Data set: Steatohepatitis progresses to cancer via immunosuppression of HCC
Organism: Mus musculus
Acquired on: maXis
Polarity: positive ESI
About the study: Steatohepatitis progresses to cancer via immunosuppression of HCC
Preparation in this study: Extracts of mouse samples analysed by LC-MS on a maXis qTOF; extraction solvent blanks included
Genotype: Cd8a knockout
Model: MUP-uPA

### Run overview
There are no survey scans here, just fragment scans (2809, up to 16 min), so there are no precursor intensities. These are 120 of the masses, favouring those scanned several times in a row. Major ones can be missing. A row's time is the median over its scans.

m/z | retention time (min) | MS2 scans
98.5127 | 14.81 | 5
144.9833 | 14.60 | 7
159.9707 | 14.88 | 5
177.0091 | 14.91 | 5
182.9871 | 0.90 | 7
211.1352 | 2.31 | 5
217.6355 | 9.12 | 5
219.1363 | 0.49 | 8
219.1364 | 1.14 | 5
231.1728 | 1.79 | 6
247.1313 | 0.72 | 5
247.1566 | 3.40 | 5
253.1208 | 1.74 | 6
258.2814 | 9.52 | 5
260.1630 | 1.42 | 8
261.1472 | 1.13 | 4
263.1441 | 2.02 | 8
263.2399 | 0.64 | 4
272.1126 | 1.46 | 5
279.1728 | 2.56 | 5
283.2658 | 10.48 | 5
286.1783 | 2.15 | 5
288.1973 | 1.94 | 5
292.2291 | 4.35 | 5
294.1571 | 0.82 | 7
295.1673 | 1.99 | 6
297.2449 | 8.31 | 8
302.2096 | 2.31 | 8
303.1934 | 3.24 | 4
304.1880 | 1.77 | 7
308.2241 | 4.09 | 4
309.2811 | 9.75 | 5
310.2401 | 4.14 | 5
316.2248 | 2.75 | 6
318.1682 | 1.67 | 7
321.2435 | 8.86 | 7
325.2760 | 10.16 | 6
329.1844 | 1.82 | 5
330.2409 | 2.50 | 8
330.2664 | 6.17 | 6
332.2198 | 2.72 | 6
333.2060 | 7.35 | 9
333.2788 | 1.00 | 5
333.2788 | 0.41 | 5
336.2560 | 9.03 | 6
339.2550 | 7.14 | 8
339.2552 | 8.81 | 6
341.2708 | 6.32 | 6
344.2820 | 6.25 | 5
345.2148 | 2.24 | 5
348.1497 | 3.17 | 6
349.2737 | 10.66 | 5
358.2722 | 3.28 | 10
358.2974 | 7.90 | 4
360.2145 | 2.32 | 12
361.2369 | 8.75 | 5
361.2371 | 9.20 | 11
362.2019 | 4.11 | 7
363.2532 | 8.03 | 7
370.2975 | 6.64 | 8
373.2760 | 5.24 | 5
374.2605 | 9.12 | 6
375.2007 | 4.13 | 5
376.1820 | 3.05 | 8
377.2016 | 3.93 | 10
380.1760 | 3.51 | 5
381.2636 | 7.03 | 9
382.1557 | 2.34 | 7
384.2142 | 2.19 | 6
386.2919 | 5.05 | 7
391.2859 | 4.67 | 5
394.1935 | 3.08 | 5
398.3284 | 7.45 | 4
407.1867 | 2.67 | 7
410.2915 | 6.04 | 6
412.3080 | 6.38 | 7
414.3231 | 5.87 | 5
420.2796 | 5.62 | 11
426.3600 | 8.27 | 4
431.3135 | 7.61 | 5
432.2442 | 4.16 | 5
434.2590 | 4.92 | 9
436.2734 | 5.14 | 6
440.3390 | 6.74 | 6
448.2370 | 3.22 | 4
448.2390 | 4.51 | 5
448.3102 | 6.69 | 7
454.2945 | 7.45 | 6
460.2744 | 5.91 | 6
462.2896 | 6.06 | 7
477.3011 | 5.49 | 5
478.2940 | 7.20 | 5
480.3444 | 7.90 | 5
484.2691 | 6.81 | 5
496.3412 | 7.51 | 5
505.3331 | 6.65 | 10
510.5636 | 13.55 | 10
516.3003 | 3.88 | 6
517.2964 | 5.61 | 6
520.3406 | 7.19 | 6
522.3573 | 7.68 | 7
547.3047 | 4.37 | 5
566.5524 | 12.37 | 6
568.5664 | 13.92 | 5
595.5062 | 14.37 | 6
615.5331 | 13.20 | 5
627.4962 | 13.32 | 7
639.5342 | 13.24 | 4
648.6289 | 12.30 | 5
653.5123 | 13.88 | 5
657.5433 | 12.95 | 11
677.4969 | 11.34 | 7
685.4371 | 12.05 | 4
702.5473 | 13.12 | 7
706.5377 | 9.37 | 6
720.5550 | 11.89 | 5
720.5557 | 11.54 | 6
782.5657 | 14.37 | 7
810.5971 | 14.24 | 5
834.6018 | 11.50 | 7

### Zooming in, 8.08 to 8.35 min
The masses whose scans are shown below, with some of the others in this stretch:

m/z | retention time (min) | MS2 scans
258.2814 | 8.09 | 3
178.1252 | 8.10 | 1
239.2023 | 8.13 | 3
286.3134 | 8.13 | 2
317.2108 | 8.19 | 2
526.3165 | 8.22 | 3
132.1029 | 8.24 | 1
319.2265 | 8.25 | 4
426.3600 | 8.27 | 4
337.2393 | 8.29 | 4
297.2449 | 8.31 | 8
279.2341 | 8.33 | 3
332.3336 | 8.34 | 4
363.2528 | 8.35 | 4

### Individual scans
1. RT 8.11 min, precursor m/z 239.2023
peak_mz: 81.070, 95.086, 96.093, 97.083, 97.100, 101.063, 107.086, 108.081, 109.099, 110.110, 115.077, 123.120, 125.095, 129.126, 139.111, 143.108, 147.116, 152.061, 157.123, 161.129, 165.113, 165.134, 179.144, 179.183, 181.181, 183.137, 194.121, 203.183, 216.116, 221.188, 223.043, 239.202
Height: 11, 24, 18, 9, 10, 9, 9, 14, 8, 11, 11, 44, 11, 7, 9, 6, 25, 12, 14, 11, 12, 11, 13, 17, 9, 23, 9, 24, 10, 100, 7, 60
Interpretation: Ion formula probably C15H27O2+.

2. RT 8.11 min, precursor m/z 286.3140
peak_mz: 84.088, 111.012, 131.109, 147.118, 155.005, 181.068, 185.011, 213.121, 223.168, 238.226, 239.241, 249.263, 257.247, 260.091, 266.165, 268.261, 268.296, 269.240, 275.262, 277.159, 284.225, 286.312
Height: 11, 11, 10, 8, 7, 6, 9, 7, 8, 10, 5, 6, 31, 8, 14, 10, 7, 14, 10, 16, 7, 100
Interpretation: Ion formula probably C18H40NO+. A better scan would help confirm this.

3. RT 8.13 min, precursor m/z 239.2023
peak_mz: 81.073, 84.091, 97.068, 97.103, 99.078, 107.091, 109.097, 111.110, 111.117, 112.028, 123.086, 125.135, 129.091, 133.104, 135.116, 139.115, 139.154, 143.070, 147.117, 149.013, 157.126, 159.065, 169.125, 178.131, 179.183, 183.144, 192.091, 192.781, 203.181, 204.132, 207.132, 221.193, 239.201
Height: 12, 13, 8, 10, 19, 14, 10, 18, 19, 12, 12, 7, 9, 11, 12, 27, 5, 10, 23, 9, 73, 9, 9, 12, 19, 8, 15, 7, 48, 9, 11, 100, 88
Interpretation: Ion formula probably C15H27O2+.

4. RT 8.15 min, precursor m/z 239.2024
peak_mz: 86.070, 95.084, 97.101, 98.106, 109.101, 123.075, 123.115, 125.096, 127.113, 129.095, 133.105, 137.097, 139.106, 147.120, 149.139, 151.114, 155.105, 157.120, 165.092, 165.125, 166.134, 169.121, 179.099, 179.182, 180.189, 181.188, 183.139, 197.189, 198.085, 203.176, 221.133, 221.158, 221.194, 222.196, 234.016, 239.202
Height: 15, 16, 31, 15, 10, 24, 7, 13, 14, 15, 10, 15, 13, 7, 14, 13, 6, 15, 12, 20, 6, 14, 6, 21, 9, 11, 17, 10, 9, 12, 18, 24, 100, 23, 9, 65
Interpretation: Ion formula probably C15H27O2+.

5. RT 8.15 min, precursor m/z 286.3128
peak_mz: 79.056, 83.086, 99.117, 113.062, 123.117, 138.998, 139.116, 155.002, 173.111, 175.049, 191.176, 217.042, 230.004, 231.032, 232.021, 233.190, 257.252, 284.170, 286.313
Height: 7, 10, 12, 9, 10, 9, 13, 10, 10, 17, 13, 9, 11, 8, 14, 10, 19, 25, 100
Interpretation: Ion formula probably C18H40NO+. A better scan would help confirm this.

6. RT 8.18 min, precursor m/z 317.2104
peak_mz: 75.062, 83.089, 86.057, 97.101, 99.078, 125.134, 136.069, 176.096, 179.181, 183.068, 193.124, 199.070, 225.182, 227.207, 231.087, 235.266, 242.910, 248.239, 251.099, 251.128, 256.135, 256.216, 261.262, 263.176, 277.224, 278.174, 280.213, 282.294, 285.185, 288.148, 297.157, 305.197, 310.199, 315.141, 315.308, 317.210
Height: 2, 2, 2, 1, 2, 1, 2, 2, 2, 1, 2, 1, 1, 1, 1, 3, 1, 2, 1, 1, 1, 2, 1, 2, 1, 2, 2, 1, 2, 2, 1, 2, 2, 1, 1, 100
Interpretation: Ion formula probably C20H29O3+. A better scan would help confirm this.

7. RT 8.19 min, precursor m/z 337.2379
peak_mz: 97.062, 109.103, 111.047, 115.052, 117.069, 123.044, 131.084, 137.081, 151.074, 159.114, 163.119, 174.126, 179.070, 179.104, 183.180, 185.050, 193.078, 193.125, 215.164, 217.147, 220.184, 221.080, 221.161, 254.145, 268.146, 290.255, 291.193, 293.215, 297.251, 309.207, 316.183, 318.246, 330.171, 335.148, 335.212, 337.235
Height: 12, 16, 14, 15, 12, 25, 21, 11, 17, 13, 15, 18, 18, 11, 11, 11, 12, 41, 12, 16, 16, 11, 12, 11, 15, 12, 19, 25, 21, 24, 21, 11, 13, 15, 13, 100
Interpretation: Ion formula probably C20H33O4+.

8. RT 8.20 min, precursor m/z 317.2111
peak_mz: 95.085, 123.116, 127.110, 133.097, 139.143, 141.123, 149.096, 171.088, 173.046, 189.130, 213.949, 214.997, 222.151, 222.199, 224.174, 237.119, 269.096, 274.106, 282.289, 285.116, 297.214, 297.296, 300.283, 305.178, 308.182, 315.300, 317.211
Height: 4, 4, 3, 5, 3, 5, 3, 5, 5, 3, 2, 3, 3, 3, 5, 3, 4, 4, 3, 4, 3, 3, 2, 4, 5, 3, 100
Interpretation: Ion formula probably C20H29O3+. A better scan would help confirm this.

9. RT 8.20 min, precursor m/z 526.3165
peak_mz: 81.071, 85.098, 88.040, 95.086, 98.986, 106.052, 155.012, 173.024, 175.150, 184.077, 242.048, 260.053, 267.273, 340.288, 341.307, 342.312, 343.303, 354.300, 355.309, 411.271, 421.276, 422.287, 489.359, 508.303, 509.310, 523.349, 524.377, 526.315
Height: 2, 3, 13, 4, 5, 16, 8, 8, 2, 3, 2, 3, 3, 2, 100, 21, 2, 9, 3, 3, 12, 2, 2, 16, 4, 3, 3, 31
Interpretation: Probably LPS 18:0, C24H48NO9P, as [M+H]+.
Peak assignments:
508.303 = C24H47NO8P+ (loss of H2O)
421.276 = C21H42O6P+
354.300 = C21H40NO3+
341.307 = C21H41O3+
106.052 = C3H8NO3+
98.986 = H4O4P+
88.040 = C3H6NO2+

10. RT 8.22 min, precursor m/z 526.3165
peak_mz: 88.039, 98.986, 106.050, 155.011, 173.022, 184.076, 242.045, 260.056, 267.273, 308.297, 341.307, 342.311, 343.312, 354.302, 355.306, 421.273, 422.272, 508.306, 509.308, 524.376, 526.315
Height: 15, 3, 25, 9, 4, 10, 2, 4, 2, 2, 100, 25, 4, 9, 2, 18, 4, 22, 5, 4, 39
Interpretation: Probably LPS 18:0, C24H48NO9P, as [M+H]+.
Peak assignments:
526.315 = C24H49NO9P+ (precursor)
508.306 = C24H47NO8P+ (loss of H2O)
421.273 = C21H42O6P+
354.302 = C21H40NO3+
341.307 = C21H41O3+
173.022 = C3H10O6P+
155.011 = C3H8O5P+
106.050 = C3H8NO3+
88.039 = C3H6NO2+

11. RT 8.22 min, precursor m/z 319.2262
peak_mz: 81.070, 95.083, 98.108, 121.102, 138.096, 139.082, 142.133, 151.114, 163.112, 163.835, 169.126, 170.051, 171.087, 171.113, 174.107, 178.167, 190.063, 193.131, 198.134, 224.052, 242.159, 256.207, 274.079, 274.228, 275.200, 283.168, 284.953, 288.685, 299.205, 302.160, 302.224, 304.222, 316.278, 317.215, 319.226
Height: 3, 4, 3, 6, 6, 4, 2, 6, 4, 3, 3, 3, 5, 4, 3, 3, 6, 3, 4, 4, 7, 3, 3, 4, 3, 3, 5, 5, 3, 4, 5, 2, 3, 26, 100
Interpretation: Composition C18H32NaO3+; not identified further. Another ion of the same compound would help confirm this.

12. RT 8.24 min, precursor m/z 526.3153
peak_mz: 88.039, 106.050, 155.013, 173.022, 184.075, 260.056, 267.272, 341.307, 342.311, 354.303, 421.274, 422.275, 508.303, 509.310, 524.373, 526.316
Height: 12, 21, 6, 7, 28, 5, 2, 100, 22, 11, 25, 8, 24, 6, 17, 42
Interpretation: Probably LPS 18:0, C24H48NO9P, as [M+H]+.
Peak assignments:
526.316 = C24H49NO9P+ (precursor)
508.303 = C24H47NO8P+ (loss of H2O)
421.274 = C21H42O6P+
354.303 = C21H40NO3+
341.307 = C21H41O3+
173.022 = C3H10O6P+
106.050 = C3H8NO3+
88.039 = C3H6NO2+

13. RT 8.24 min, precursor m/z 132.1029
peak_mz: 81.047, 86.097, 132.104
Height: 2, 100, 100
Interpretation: Ion C6H14NO2+, likely [M+H]+ of C6H13NO2; structure open.
Peak assignments:
132.104 = C6H14NO2+ (precursor)
86.097 = C5H12N+ (loss of CH2O2)

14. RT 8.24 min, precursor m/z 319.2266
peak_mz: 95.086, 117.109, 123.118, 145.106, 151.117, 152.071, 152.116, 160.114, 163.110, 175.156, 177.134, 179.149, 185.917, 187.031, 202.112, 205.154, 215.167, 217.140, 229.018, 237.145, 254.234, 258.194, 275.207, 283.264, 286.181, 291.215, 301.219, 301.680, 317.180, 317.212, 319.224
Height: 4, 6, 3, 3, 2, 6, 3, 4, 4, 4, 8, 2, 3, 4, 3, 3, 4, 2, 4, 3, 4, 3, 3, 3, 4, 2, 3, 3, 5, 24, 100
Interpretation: Composition C18H32NaO3+; not identified further. Another ion of the same compound would help confirm this.

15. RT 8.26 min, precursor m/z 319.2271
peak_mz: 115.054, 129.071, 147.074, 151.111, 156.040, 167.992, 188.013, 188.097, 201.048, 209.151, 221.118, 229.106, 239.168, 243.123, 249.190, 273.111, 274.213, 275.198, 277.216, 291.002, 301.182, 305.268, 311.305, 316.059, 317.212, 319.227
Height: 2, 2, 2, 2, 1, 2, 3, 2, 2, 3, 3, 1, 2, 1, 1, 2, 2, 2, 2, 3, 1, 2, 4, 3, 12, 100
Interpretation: Ion formula probably C20H31O3+. A better scan would help confirm this.

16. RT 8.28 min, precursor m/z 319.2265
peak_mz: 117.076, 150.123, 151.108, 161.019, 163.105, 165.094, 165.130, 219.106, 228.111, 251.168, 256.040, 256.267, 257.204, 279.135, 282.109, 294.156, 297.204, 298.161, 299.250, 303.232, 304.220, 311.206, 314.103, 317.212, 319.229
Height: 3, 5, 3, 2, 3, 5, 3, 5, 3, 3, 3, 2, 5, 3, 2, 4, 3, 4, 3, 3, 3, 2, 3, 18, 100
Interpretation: Ion formula probably C20H31O3+. A better scan would help confirm this.

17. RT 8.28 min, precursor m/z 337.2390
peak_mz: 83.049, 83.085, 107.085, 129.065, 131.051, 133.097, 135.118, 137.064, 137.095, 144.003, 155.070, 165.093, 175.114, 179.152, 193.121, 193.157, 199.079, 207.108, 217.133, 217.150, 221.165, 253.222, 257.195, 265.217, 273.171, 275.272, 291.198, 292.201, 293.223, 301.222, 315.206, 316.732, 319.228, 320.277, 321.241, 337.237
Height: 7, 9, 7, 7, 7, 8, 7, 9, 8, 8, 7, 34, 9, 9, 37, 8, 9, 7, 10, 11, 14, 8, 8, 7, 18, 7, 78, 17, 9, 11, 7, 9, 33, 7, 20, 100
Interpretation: Ion formula probably C20H33O4+.

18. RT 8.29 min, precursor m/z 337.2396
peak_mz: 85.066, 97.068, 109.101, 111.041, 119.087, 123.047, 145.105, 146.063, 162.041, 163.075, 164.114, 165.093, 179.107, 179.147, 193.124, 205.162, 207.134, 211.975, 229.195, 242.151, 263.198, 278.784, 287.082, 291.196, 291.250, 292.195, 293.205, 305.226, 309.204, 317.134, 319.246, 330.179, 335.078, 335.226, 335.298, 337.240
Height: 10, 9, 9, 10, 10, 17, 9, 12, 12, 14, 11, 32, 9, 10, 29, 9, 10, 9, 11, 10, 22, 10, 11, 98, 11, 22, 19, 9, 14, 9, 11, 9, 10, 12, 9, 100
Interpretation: Ion formula probably C20H33O4+. A better scan would help confirm this.
Peak assignments:
337.240 = C20H33O4+ (precursor)
291.196 = C18H27O3+ (loss of C2H6O)
229.195 = C17H25+
205.162 = C14H21O+
193.124 = C12H17O2+
179.107 = C11H15O2+
165.093 = C10H13O2+
163.075 = C10H11O2+
123.047 = C7H7O2+
119.087 = C9H11+
109.101 = C8H13+
85.066 = C5H9O+

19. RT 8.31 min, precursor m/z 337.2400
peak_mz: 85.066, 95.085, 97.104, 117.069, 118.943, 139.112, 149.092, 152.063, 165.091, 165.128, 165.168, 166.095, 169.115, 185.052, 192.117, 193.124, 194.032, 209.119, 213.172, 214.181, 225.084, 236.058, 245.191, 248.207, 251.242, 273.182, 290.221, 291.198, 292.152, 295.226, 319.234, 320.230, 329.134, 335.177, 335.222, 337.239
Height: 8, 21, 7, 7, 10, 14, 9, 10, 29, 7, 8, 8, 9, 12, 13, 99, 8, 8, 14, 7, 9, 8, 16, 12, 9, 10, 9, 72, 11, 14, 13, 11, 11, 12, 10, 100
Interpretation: Ion formula probably C20H33O4+.
Peak assignments:
337.239 = C20H33O4+ (precursor)
295.226 = C18H31O3+ (loss of C2H2O)
291.198 = C18H27O3+ (loss of C2H6O)
245.191 = C17H25O+ (loss of C3H8O3)
209.119 = C12H17O3+
193.124 = C12H17O2+
165.128 = C11H17O+
165.091 = C10H13O2+
139.112 = C9H15O+
117.069 = C9H9+
95.085 = C7H11+
85.066 = C5H9O+

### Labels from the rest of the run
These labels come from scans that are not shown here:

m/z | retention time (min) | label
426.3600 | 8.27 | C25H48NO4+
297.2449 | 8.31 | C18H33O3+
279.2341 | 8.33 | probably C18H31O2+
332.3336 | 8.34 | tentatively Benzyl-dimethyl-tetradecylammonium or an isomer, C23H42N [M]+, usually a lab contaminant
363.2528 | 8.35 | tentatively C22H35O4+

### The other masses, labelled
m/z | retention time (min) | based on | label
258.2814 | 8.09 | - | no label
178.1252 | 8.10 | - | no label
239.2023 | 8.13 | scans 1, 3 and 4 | tentatively C15H27O2+
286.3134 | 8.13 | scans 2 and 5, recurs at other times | tentatively C18H40NO+ (perhaps background, or a peak's tail)
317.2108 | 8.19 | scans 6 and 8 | tentatively C20H29O3+
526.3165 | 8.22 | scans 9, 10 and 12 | likely LPS 18:0, C24H48NO9P [M+H]+
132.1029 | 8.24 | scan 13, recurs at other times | probably C6H13NO2 [M+H]+ (perhaps background, or a peak's tail)
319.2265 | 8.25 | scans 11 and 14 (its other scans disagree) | probably C18H32NaO3+
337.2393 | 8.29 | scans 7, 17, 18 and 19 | tentatively C20H33O4+